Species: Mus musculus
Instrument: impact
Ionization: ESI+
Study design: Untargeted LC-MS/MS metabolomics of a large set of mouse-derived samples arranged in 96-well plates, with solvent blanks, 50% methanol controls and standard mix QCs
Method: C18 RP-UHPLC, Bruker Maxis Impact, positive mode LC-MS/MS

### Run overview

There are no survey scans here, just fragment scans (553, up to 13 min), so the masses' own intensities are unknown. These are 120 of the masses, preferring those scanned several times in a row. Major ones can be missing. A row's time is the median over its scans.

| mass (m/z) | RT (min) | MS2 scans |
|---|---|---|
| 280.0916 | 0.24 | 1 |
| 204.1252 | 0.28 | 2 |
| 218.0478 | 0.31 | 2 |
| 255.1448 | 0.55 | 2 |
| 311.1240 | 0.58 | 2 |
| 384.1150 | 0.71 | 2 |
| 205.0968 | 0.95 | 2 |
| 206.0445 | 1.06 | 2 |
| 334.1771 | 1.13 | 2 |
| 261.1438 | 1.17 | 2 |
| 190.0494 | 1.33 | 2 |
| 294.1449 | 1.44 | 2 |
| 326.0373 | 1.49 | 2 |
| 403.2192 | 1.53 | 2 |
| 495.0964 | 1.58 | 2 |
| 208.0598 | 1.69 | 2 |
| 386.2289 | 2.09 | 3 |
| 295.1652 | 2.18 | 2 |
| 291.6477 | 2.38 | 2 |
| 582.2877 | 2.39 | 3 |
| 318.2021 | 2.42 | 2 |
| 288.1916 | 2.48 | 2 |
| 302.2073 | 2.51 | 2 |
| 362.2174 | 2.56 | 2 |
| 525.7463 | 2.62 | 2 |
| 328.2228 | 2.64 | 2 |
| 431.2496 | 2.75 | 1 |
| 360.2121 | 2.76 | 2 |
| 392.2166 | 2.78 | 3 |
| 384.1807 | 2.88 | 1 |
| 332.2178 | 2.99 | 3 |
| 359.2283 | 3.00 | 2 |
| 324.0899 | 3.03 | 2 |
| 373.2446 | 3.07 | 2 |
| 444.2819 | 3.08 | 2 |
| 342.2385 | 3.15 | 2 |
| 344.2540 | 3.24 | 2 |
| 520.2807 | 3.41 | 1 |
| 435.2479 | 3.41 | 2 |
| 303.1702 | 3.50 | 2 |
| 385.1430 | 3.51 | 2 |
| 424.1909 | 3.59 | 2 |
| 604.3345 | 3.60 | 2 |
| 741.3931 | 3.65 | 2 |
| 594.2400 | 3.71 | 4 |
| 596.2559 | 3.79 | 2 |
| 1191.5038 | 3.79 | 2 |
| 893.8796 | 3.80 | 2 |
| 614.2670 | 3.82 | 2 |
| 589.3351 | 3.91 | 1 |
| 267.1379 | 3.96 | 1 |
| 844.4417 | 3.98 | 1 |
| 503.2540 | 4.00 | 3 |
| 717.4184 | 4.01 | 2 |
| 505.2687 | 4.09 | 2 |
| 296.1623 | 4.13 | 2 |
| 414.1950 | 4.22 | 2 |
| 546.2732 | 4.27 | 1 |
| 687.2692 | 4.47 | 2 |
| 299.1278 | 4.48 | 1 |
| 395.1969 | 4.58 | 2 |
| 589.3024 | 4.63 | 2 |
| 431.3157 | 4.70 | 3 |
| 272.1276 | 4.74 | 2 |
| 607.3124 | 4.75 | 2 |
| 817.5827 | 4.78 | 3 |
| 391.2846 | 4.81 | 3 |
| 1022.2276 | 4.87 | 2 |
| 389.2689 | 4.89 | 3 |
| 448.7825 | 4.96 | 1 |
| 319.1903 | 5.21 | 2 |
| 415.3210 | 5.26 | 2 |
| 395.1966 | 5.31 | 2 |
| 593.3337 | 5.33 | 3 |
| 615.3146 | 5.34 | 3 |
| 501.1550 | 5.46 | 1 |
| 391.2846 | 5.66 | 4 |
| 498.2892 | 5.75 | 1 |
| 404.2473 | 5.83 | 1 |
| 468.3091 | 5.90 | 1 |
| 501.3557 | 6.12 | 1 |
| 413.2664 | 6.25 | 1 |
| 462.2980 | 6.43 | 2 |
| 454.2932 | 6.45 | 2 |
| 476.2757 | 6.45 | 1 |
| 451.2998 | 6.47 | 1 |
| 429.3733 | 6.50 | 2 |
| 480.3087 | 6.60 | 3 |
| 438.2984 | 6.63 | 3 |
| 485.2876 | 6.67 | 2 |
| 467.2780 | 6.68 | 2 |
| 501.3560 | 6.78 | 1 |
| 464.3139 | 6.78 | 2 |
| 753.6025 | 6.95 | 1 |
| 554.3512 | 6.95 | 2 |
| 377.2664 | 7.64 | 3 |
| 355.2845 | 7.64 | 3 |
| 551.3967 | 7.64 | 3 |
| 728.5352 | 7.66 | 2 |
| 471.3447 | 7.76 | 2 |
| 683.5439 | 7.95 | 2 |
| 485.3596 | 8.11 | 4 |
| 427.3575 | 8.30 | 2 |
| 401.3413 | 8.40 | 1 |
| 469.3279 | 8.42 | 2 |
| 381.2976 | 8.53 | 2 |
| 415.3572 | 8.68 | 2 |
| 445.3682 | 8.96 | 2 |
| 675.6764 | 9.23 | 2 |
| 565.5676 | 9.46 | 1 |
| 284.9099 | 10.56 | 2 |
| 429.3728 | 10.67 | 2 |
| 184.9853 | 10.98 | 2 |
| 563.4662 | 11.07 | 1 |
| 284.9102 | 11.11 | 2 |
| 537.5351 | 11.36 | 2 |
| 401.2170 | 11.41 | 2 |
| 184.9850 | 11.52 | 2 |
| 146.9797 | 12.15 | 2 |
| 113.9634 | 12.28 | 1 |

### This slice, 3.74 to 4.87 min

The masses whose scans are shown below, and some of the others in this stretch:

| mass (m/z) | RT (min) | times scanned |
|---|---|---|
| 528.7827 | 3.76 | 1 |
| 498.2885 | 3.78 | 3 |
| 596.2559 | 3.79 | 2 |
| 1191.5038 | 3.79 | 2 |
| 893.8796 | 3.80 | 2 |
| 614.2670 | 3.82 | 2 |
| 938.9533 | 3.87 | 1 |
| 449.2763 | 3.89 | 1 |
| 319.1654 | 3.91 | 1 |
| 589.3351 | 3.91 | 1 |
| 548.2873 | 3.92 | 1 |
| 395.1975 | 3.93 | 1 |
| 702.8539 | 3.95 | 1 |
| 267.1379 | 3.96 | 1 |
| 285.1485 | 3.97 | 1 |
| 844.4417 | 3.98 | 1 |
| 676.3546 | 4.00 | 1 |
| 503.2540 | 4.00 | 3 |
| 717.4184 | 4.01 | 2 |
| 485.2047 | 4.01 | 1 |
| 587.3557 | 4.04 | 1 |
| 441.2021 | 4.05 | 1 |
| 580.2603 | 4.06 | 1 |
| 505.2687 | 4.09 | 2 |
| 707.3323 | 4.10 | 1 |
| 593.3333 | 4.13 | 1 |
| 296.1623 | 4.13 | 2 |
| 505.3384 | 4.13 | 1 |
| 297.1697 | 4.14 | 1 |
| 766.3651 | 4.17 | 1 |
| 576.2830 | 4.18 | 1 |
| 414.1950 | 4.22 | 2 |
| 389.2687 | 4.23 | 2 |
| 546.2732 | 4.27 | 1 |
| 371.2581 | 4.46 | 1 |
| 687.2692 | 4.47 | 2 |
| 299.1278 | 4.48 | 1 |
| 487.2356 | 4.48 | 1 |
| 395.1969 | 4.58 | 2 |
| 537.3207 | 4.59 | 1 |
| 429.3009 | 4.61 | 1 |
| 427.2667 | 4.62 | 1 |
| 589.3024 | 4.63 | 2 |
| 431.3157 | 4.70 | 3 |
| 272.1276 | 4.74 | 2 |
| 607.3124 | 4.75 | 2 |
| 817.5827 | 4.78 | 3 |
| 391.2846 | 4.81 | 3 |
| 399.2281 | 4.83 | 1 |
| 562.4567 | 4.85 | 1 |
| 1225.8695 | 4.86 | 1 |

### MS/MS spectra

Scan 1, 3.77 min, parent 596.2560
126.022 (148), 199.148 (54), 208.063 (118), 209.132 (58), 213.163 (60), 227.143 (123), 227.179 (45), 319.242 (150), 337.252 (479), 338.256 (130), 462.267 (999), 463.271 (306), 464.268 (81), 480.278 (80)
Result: Tentatively 3-Sulfocholyltaurine, CC(CCC(=O)NCCS(=O)(=O)O)C1CCC2C3C(O)CC4CC(OS(=O)(=O)O)CCC4(C)C3CC(O)C12C or a related isomer (C26H45NO10S2, [M+H]+). Confidence 0.53.
Candidates for C26H45NO10S2 [M+H]+, with the chance of each: 3-Sulfocholyltaurine, CC(CCC(=O)NCCS(=O)(=O)O)C1CCC2C3C(O)CC4CC(OS(=O)(=O)O)CCC4(C)C3CC(O)C12C (40%); CC(CCC(=O)NCCS(=O)(=O)O)C1CCC2C3C(OS(=O)(=O)O)CC4CC(O)CCC4(C)C3CC(O)C12C (13%); CC(CCC(=O)NCCS(=O)(=O)O)C1CCC2C3C(OS(=O)(=O)O)C(O)C4CC(O)CCC4(C)C3CCC12C (6%); something else (41%)
Fragment ions: 126.022: C2H8NO3S+; 199.148: C15H19+; 208.063: C7H14NO4S+; 209.132: C16H17+; 213.163: C16H21+; 227.143: C16H19O+; 227.179: C17H23+; 319.242: C24H31+; 337.252: C24H33O+; 462.267: C22H40NO9+; 464.268: C22H42NO7S+; 480.278: C22H42NO10+

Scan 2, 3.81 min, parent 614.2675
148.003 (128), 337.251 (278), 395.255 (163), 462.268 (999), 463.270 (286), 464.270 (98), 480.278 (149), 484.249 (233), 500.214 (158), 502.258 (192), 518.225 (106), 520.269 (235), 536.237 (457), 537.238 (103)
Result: Tentative composition C26H48NO11S2+. Another ion of the same compound would help confirm this. Confidence 0.65.
Fragment ions: 337.251: C24H33O+; 462.268: C22H40NO9+; 480.278: C22H42NO10+; 484.249: C25H40O7S+•; 502.258: C25H42O8S+•; 518.225: C24H40NO7S2+; 520.269: C25H44O9S+•

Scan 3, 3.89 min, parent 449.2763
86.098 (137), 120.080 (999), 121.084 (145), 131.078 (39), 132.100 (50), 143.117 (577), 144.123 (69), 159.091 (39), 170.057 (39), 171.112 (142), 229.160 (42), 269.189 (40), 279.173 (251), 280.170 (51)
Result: Ion C23H37N4O5+, likely [M+H]+ of C23H36N4O5; structure open. Confidence 0.93. Class: Polypeptides. A better scan would help confirm this.
Fragment ions: 120.080: C8H10N+; 143.117: C7H15N2O+; 269.189: C19H25O+; 279.173: C20H23O+

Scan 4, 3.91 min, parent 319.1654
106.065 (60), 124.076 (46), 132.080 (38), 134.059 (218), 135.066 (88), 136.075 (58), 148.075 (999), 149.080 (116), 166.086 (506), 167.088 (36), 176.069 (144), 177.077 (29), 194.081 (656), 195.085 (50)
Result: Ion C17H23N2O4+, likely [M+H]+ of C17H22N2O4; structure open. Confidence 0.88.
Fragment ions: 106.065: C7H8N+; 124.076: C7H10NO+; 134.059: C8H8NO+; 136.075: C8H10NO+; 148.075: C9H10NO+; 166.086: C9H12NO2+; 194.081: C10H12NO3+

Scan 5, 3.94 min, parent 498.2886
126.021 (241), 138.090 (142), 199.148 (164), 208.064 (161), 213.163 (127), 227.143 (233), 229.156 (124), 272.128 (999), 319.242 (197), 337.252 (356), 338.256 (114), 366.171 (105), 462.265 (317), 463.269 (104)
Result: Ion formula C26H44NO6S+; adduct and structure open. Confidence 0.95.
Fragment ions: 126.021: C2H8NO3S+; 138.090: C8H12NO+; 199.148: C15H19+; 208.064: C7H14NO4S+; 213.163: C16H21+; 227.143: C16H19O+; 272.128: C16H18NO3+; 319.242: C24H31+; 337.252: C24H33O+; 462.265: C26H40NO4S+ loss of 2 H2O

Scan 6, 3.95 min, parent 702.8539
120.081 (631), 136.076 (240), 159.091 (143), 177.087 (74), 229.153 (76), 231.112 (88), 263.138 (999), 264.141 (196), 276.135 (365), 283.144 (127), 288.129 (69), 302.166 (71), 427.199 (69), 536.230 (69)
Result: Small ions: 159.091 C10H11N2+, 136.076 C8H10NO+, 120.081 C8H10N+. Often a marker: 136.076 (tyrosine immonium), 120.081 (phenylalanine immonium); isomers are possible.

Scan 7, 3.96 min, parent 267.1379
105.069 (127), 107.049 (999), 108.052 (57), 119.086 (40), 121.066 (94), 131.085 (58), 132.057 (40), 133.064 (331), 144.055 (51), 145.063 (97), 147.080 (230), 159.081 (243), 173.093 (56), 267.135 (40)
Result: Ion C18H19O2+, likely [M+H]+ of C18H18O2; structure open. Confidence 0.77.
Candidates for C18H18O2 [M+H]+, with the chance of each: 4b,5,6,10b,11,12-hexahydrochrysene-2,8-diol, Oc1ccc2c(c1)CCC1c3ccc(O)cc3CCC21 (8%); Oc1ccc2c(c1)CCC1(C2)Cc2ccc(O)cc2C1 (5%); Oc1ccc2c(c1)CC1(CC2)Cc2ccc(O)cc2C1 (4%); something else (83%)
Fragment ions: 105.069: C8H9+; 107.049: C7H7O+; 131.085: C10H11+; 133.064: C9H9O+; 147.080: C10H11O+; 159.081: C11H11O+; 267.135: C18H19O2+ (precursor)

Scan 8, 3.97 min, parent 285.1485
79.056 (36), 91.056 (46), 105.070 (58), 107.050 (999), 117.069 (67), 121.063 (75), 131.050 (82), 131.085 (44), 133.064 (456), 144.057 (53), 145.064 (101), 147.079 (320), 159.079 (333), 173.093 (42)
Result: Ion formula C18H21O3+; adduct and structure open. Another ion of the same compound would help confirm this. Confidence 0.96.
Fragment ions: 105.070: C8H9+; 107.050: C7H7O+; 131.050: C9H7O+; 131.085: C10H11+; 133.064: C9H9O+; 145.064: C10H9O+

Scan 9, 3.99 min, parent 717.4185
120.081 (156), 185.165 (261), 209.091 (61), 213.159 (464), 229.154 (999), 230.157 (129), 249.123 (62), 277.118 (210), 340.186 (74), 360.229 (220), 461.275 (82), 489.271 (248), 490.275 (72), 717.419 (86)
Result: Ion C36H57N6O9+, likely [M+H]+ of C36H56N6O9; structure open. Confidence 0.99.
Fragment ions: 120.081: C8H10N+; 185.165: C10H21N2O+; 209.091: C10H13N2O3+; 213.159: C11H21N2O2+; 229.154: C11H21N2O3+; 249.123: C13H17N2O3+; 340.186: C16H26N3O5+; 360.229: C20H30N3O3+; 717.419: C36H57N6O9+ (precursor)

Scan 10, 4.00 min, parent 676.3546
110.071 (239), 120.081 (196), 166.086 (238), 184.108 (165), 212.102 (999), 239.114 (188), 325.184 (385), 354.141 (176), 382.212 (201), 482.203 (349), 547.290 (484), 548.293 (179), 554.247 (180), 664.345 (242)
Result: Small ions: 120.081 C8H10N+, 110.071 C5H8N3+. Often a marker: 120.081 (phenylalanine immonium), 110.071 (histidine immonium); isomers are possible.

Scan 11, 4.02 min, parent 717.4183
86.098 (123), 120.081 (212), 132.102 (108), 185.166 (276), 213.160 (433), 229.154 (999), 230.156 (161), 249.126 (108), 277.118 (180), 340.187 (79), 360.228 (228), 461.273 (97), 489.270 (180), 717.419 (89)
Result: Ion C36H57N6O9+, likely [M+H]+ of C36H56N6O9; structure open. Confidence 0.98.
Fragment ions: 120.081: C8H10N+; 132.102: C6H14NO2+; 213.160: C11H21N2O2+; 229.154: C11H21N2O3+; 249.126: C18H17O+; 277.118: C14H17N2O4+; 340.187: C16H26N3O5+; 360.228: C20H30N3O3+; 489.270: C25H37N4O6+; 717.419: C36H57N6O9+ (precursor)

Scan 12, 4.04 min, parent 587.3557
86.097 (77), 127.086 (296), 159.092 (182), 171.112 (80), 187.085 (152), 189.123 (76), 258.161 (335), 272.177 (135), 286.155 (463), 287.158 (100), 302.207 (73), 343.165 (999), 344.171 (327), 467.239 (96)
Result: Small ions: 159.092 C10H11N2+, 86.097 C5H12N+. Often a marker: 159.092 (tryptophan immonium); isomers are possible.

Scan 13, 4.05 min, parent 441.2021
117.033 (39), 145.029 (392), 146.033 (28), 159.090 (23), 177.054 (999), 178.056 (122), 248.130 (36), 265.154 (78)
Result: C24H28N2O6, seen as [M+H]+; assigned to Diferuloyl putrescine, COc1cc(C=CC(=O)NCCCCNC(=O)C=Cc2ccc(O)c(OC)c2)ccc1O. Confidence 0.93.
Candidates for C24H28N2O6 [M+H]+, with the chance of each: Diferuloyl putrescine, COc1cc(C=CC(=O)NCCCCNC(=O)C=Cc2ccc(O)c(OC)c2)ccc1O (93%); something else (7%)
Fragment ions: 145.029: C9H5O2+; 177.054: C10H9O3+ feruloyl acylium; 265.154: C14H21N2O3+ from *NCCCCNC(=O)C=Cc1ccc(O)c(OC)c1

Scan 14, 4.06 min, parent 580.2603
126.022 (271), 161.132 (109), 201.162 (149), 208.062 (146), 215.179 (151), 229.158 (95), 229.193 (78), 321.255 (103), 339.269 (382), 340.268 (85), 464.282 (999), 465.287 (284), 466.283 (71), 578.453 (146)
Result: Ion formula C26H46NO9S2+; adduct and structure open.

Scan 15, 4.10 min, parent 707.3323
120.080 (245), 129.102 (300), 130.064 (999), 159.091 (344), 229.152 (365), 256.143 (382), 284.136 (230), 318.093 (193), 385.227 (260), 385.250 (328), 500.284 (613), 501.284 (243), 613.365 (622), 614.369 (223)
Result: Small ions: 159.091 C10H11N2+, 130.064 C9H8N+, 129.102 C6H13N2O+, 120.080 C8H10N+. Often a marker: 159.091 (tryptophan immonium), 130.064 (indole methylene), 120.080 (phenylalanine immonium); isomers are possible.

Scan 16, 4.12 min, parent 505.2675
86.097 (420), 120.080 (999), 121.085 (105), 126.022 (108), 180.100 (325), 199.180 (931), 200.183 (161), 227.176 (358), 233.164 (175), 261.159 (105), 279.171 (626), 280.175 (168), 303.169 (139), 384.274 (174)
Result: Ion C30H37N2O5+, likely [M+H]+ of C30H36N2O5; structure open. A better scan would help confirm this. Confidence 0.71.
Fragment ions: 120.080: C8H10N+; 199.180: C11H23N2O+; 227.176: C12H23N2O2+; 233.164: C14H21N2O+; 261.159: C15H21N2O2+; 279.171: C15H23N2O3+; 303.169: C17H23N2O3+

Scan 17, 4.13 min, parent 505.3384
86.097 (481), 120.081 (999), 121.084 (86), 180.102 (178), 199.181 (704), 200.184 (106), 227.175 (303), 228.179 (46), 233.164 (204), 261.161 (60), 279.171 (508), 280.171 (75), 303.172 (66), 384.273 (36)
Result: Ion C27H45N4O5+, likely [M+H]+ of C27H44N4O5; structure open. Confidence 0.96.
Fragment ions: 86.097: C5H12N+; 120.081: C8H10N+; 180.102: C10H14NO2+; 199.181: C11H23N2O+; 227.175: C12H23N2O2+; 233.164: C14H21N2O+; 261.161: C15H21N2O2+; 279.171: C15H23N2O3+

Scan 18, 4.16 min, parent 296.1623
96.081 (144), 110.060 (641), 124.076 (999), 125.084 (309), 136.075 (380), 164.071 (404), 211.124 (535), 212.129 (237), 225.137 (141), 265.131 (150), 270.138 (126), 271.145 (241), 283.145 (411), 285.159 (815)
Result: Small ions: 136.075 C8H10NO+, 124.076 C7H10NO+, 110.060 C6H8NO+, 96.081 C6H10N+. Often a marker: 136.075 (tyrosine immonium); isomers are possible.

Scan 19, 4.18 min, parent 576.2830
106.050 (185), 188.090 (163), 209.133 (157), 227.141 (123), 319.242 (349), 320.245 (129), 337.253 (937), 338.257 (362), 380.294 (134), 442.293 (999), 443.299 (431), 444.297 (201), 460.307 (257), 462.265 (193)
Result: Ion C27H46NO10S+, likely [M+H]+ of C27H45NO10S; structure open. Confidence 0.93.
Candidates for C27H45NO10S [M+H]+, with the chance of each: CC(CCC(=O)NC(CO)C(=O)O)C1CCC2C3C(O)CC4CC(OS(=O)(=O)O)CCC4(C)C3CC(O)C12C (in silico) (7%); CC(CCC(=O)NC(CO)C(=O)O)C1CCC2C3C(OS(=O)(=O)O)CC4CC(O)CCC4(C)C3CC(O)C12C (in silico) (3%); something else (90%)
Fragment ions: 106.050: C3H8NO3+; 188.090: C8H14NO4+; 209.133: C16H17+; 319.242: C24H31+; 337.253: C24H33O+; 380.294: C26H38NO+; 442.293: C24H42O7+•; 460.307: C24H46NO5S+; 462.265: C26H40NO4S+

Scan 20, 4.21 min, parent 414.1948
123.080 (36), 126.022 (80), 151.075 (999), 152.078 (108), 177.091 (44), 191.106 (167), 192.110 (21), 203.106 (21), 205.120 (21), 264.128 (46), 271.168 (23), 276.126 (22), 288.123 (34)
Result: Ion formula C20H32NO6S+; adduct and structure open. Confidence 0.97.
Fragment ions: 126.022: C2H8NO3S+; 151.075: C9H11O2+; 177.091: C11H13O2+; 191.106: C12H15O2+

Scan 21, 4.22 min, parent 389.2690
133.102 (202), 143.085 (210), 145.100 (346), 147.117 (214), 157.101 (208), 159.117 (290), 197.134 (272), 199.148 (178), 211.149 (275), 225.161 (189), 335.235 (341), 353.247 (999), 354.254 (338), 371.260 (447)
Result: Ion C24H37O4+, likely [M+H-2H2O]+ of C24H40O6; structure open. Confidence 0.80.
Candidates, with the chance of each: 3beta,7alpha,12alpha-Trihydroxychol-5-en-24-oic Acid, CC(CCC(=O)O)C1CCC2C3C(O)C=C4CC(O)CCC4(C)C3CC(O)C12C as [M+H-H2O]+ (11%); CC(CCC(=O)O)C1CCC2C3C(O)C(O)C4CC(O)CCC4(C)C3CC(O)C12C as [M+H-2H2O]+ (5%); CC(CCC(=O)O)C1CCC2C3C(=O)C(O)C4CC(O)CCC4(C)C3CCC12C as [M+H-H2O]+ (4%); something else (80%)
Fragment ions: 133.102: C10H13+; 143.085: C11H11+; 145.100: C11H13+; 147.117: C11H15+; 157.101: C12H13+; 159.117: C12H15+; 199.148: C15H19+; 211.149: C16H19+; 335.235: C24H31O+ loss of 3 H2O; 353.247: C24H33O2+ loss of 2 H2O; 354.254: C24H34O2+•

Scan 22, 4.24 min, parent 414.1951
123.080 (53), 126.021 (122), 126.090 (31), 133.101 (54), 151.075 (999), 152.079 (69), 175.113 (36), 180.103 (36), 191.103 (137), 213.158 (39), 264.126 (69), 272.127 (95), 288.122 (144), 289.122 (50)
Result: Ion C20H32NO6S+, likely [M+H]+ of C20H31NO6S; structure open. A better scan would help confirm this. Confidence 0.83.
Candidates for C20H31NO6S [M+H]+, with the chance of each: Cc1c(O)cc2c(c1C)OC(C)(CCCC(C)C(=O)NCCS(=O)(=O)O)CC2 (in silico) (13%); something else (87%)
Fragment ions: 123.080: C8H11O+; 126.021: C2H8NO3S+; 133.101: C10H13+; 151.075: C9H11O2+; 264.126: C11H22NO4S+

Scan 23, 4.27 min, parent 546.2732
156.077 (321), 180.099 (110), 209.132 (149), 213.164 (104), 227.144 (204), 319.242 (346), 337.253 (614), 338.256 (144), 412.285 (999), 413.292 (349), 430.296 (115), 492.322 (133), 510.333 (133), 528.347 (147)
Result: Unknown.

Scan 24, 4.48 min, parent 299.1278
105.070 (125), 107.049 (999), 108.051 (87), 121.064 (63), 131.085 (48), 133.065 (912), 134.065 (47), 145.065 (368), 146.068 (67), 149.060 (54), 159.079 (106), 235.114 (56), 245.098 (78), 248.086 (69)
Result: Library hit: Enterolactone; C18H18O4; [M+H]+; O=C1OCC(Cc2cccc(O)c2)C1Cc1cccc(O)c1.
Fragment ions: 105.070: C8H9+; 107.049: C7H7O+ from *Cc1cccc(O)c1; 121.064: C8H9O+; 133.065: C9H9O+; 145.065: C10H9O+; 149.060: C9H9O2+; 159.079: C11H11O+

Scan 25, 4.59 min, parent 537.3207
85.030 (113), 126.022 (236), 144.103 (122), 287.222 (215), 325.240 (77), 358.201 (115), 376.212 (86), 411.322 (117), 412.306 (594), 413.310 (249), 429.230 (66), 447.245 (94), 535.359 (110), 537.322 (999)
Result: Ion C25H49N2O8S+, likely [M+H]+ of C25H48N2O8S; structure open. Confidence 0.91.
Candidates for C25H48N2O8S [M+H]+, with the chance of each: C[N+](C)(C)CC(CC(=O)[O-])OC(=O)CCCCCCCCCCCCCCC(=O)NCCS(=O)(=O)O (in silico) (22%); something else (78%)
Fragment ions: 126.022: C2H8NO3S+; 287.222: C16H31O4+; 325.240: C22H31NO+•; 411.322: C23H43N2O4+; 412.306: C23H42NO5+; 429.230: C22H37O6S+; 447.245: C25H37NO4S+•; 537.322: C25H49N2O8S+ (precursor)

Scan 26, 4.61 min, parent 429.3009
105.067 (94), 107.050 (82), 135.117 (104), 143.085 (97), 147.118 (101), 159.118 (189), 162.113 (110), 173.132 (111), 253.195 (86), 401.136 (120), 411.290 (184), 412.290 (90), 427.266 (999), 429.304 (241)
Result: Tentative composition C27H41O4+.

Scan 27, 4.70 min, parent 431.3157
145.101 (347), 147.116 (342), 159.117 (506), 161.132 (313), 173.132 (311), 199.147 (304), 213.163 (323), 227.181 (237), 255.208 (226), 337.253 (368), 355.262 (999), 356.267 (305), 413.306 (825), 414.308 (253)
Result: Ion formula C27H43O4+; adduct and structure open. Confidence 1.00.
Fragment ions: 145.101: C11H13+; 147.116: C11H15+; 159.117: C12H15+; 161.132: C12H17+; 173.132: C13H17+; 199.147: C15H19+; 213.163: C16H21+; 337.253: C24H33O+; 355.262: C24H35O2+ loss of C3H8O2; 413.306: C27H41O3+ loss of H2O

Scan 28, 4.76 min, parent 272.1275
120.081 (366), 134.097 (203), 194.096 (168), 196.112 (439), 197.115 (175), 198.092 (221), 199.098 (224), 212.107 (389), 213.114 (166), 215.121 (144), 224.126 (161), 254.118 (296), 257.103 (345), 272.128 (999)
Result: Ion C16H18NO3+, likely [M+H]+ of C16H17NO3; structure open. Confidence 0.83.
Fragment ions: 120.081: C8H10N+; 134.097: C9H12N+; 194.096: C14H12N+ loss of C2H6O3; 196.112: C14H14N+ loss of C2H4O3; 198.092: C13H12NO+ loss of C3H6O2; 199.098: C13H13NO+•; 212.107: C14H14NO+ loss of C2H4O2; 254.118: C16H16NO2+ loss of H2O; 272.128: C16H18NO3+ (precursor)

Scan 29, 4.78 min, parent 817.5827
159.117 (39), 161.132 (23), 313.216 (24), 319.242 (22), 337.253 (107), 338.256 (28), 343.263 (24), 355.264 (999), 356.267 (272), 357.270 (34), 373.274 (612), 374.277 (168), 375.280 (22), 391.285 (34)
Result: Ion formula C48H81O10+; adduct and structure open. Confidence 1.00.
Fragment ions: 337.253: C24H33O+; 355.264: C24H35O2+; 373.274: C24H37O3+

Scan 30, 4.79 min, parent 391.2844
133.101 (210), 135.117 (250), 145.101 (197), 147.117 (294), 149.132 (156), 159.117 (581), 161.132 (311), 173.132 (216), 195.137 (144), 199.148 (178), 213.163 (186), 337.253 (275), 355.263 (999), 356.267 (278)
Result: Ion C24H39O4+, likely [M+H]+ of C24H38O4; structure open. Confidence 0.81.
Candidates, with the chance of each: CC(CCC(=O)O)C1CCC2C3CC(=O)C4CC(O)CCC4(C)C3CCC12C as [M+H]+ (16%); 3beta,7beta-Dihydroxychol-5-en-24-oic Acid, CC(CCC(=O)O)C1CCC2C3C(O)C=C4CC(O)CCC4(C)C3CCC12C as [M+H]+ (6%); Muricholic acid, CC(CCC(=O)O)C1CCC2C3C(O)C(O)C4CC(O)CCC4(C)C3CCC12C as [M+H-H2O]+ (4%); 12alpha-hydroxy-3-oxo-5beta-cholan-24-oate, CC(CCC(=O)O)C1CCC2C3CCC4CC(=O)CCC4(C)C3CC(O)C12C as [M+H]+ (4%); something else (70%)
Fragment ions: 133.101: C10H13+; 135.117: C10H15+; 145.101: C11H13+; 147.117: C11H15+; 149.132: C11H17+; 159.117: C12H15+; 161.132: C12H17+; 173.132: C13H17+; 195.137: C12H19O2+; 199.148: C15H19+; 213.163: C16H21+; 337.253: C24H33O+ loss of 3 H2O; 355.263: C24H35O2+ loss of 2 H2O

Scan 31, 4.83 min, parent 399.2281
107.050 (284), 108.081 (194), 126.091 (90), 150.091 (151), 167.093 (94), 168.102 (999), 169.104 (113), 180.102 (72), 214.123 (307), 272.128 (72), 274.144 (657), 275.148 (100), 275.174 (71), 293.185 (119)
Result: Ion C23H31N2O4+, likely [M+H]+ of C23H30N2O4; structure open. Confidence 0.95.
Fragment ions: 107.050: C7H7O+; 108.081: C7H10N+; 126.091: C7H12NO+; 150.091: C9H12NO+; 168.102: C9H14NO2+; 180.102: C10H14NO2+; 214.123: C14H16NO+; 272.128: C16H18NO3+; 274.144: C16H20NO3+; 275.174: C16H23N2O2+; 293.185: C16H25N2O3+

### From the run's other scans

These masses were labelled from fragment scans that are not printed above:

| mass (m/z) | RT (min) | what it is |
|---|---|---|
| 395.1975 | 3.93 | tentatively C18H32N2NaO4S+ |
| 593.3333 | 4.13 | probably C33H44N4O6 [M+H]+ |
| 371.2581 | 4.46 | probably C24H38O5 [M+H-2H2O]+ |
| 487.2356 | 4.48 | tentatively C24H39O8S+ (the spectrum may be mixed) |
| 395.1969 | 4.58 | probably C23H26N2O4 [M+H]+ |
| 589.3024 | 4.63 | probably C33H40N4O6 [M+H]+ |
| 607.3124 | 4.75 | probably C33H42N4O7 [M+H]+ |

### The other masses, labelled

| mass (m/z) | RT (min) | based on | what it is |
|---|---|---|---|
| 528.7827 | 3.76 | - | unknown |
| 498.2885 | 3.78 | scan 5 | C26H44NO6S+ |
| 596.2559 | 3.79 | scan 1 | tentatively 3-Sulfocholyltaurine or an isomer, C26H45NO10S2 [M+H]+ |
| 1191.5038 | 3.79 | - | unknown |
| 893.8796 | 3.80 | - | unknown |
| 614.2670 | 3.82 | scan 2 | tentatively C26H48NO11S2+ |
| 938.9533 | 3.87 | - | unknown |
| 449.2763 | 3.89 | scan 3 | probably C23H36N4O5 [M+H]+ |
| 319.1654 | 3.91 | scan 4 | probably C17H22N2O4 [M+H]+ |
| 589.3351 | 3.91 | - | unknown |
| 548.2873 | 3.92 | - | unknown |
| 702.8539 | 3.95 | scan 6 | unknown |
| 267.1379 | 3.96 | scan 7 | probably C18H18O2 [M+H]+ |
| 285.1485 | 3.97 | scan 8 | probably C18H21O3+ |
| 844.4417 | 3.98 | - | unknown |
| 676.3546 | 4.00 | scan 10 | unknown |
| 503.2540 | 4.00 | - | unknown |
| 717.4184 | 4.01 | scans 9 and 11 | probably C36H56N6O9 [M+H]+ |
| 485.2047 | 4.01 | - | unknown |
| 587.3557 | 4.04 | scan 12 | unknown |
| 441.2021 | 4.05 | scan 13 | Diferuloyl putrescine, C24H28N2O6 [M+H]+ |
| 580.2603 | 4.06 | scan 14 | probably C26H46NO9S2+ |
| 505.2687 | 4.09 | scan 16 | probably C30H36N2O5 [M+H]+ |
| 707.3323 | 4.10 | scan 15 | unknown |
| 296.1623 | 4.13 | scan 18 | unknown |
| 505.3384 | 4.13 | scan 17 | probably C27H44N4O5 [M+H]+ |
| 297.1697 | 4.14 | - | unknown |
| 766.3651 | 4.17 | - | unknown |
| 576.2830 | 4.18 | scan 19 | probably C27H45NO10S [M+H]+ |
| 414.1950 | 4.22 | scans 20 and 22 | probably C20H31NO6S [M+H]+ |
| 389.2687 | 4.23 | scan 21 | probably C24H40O6 [M+H-2H2O]+ |
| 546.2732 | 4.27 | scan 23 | unknown |
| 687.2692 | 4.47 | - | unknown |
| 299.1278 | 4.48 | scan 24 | putatively Enterolactone, C18H18O4 [M+H]+ |
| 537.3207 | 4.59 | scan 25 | probably C25H48N2O8S [M+H]+ |
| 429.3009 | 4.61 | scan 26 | tentatively C27H41O4+ |
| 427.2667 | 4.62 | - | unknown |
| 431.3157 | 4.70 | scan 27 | C27H43O4+ |
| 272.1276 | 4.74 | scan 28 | probably C16H17NO3 [M+H]+ |
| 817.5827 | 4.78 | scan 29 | C48H81O10+ |
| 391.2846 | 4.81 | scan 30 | probably C24H38O4 [M+H]+ |
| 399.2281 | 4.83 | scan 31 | probably C23H30N2O4 [M+H]+ |
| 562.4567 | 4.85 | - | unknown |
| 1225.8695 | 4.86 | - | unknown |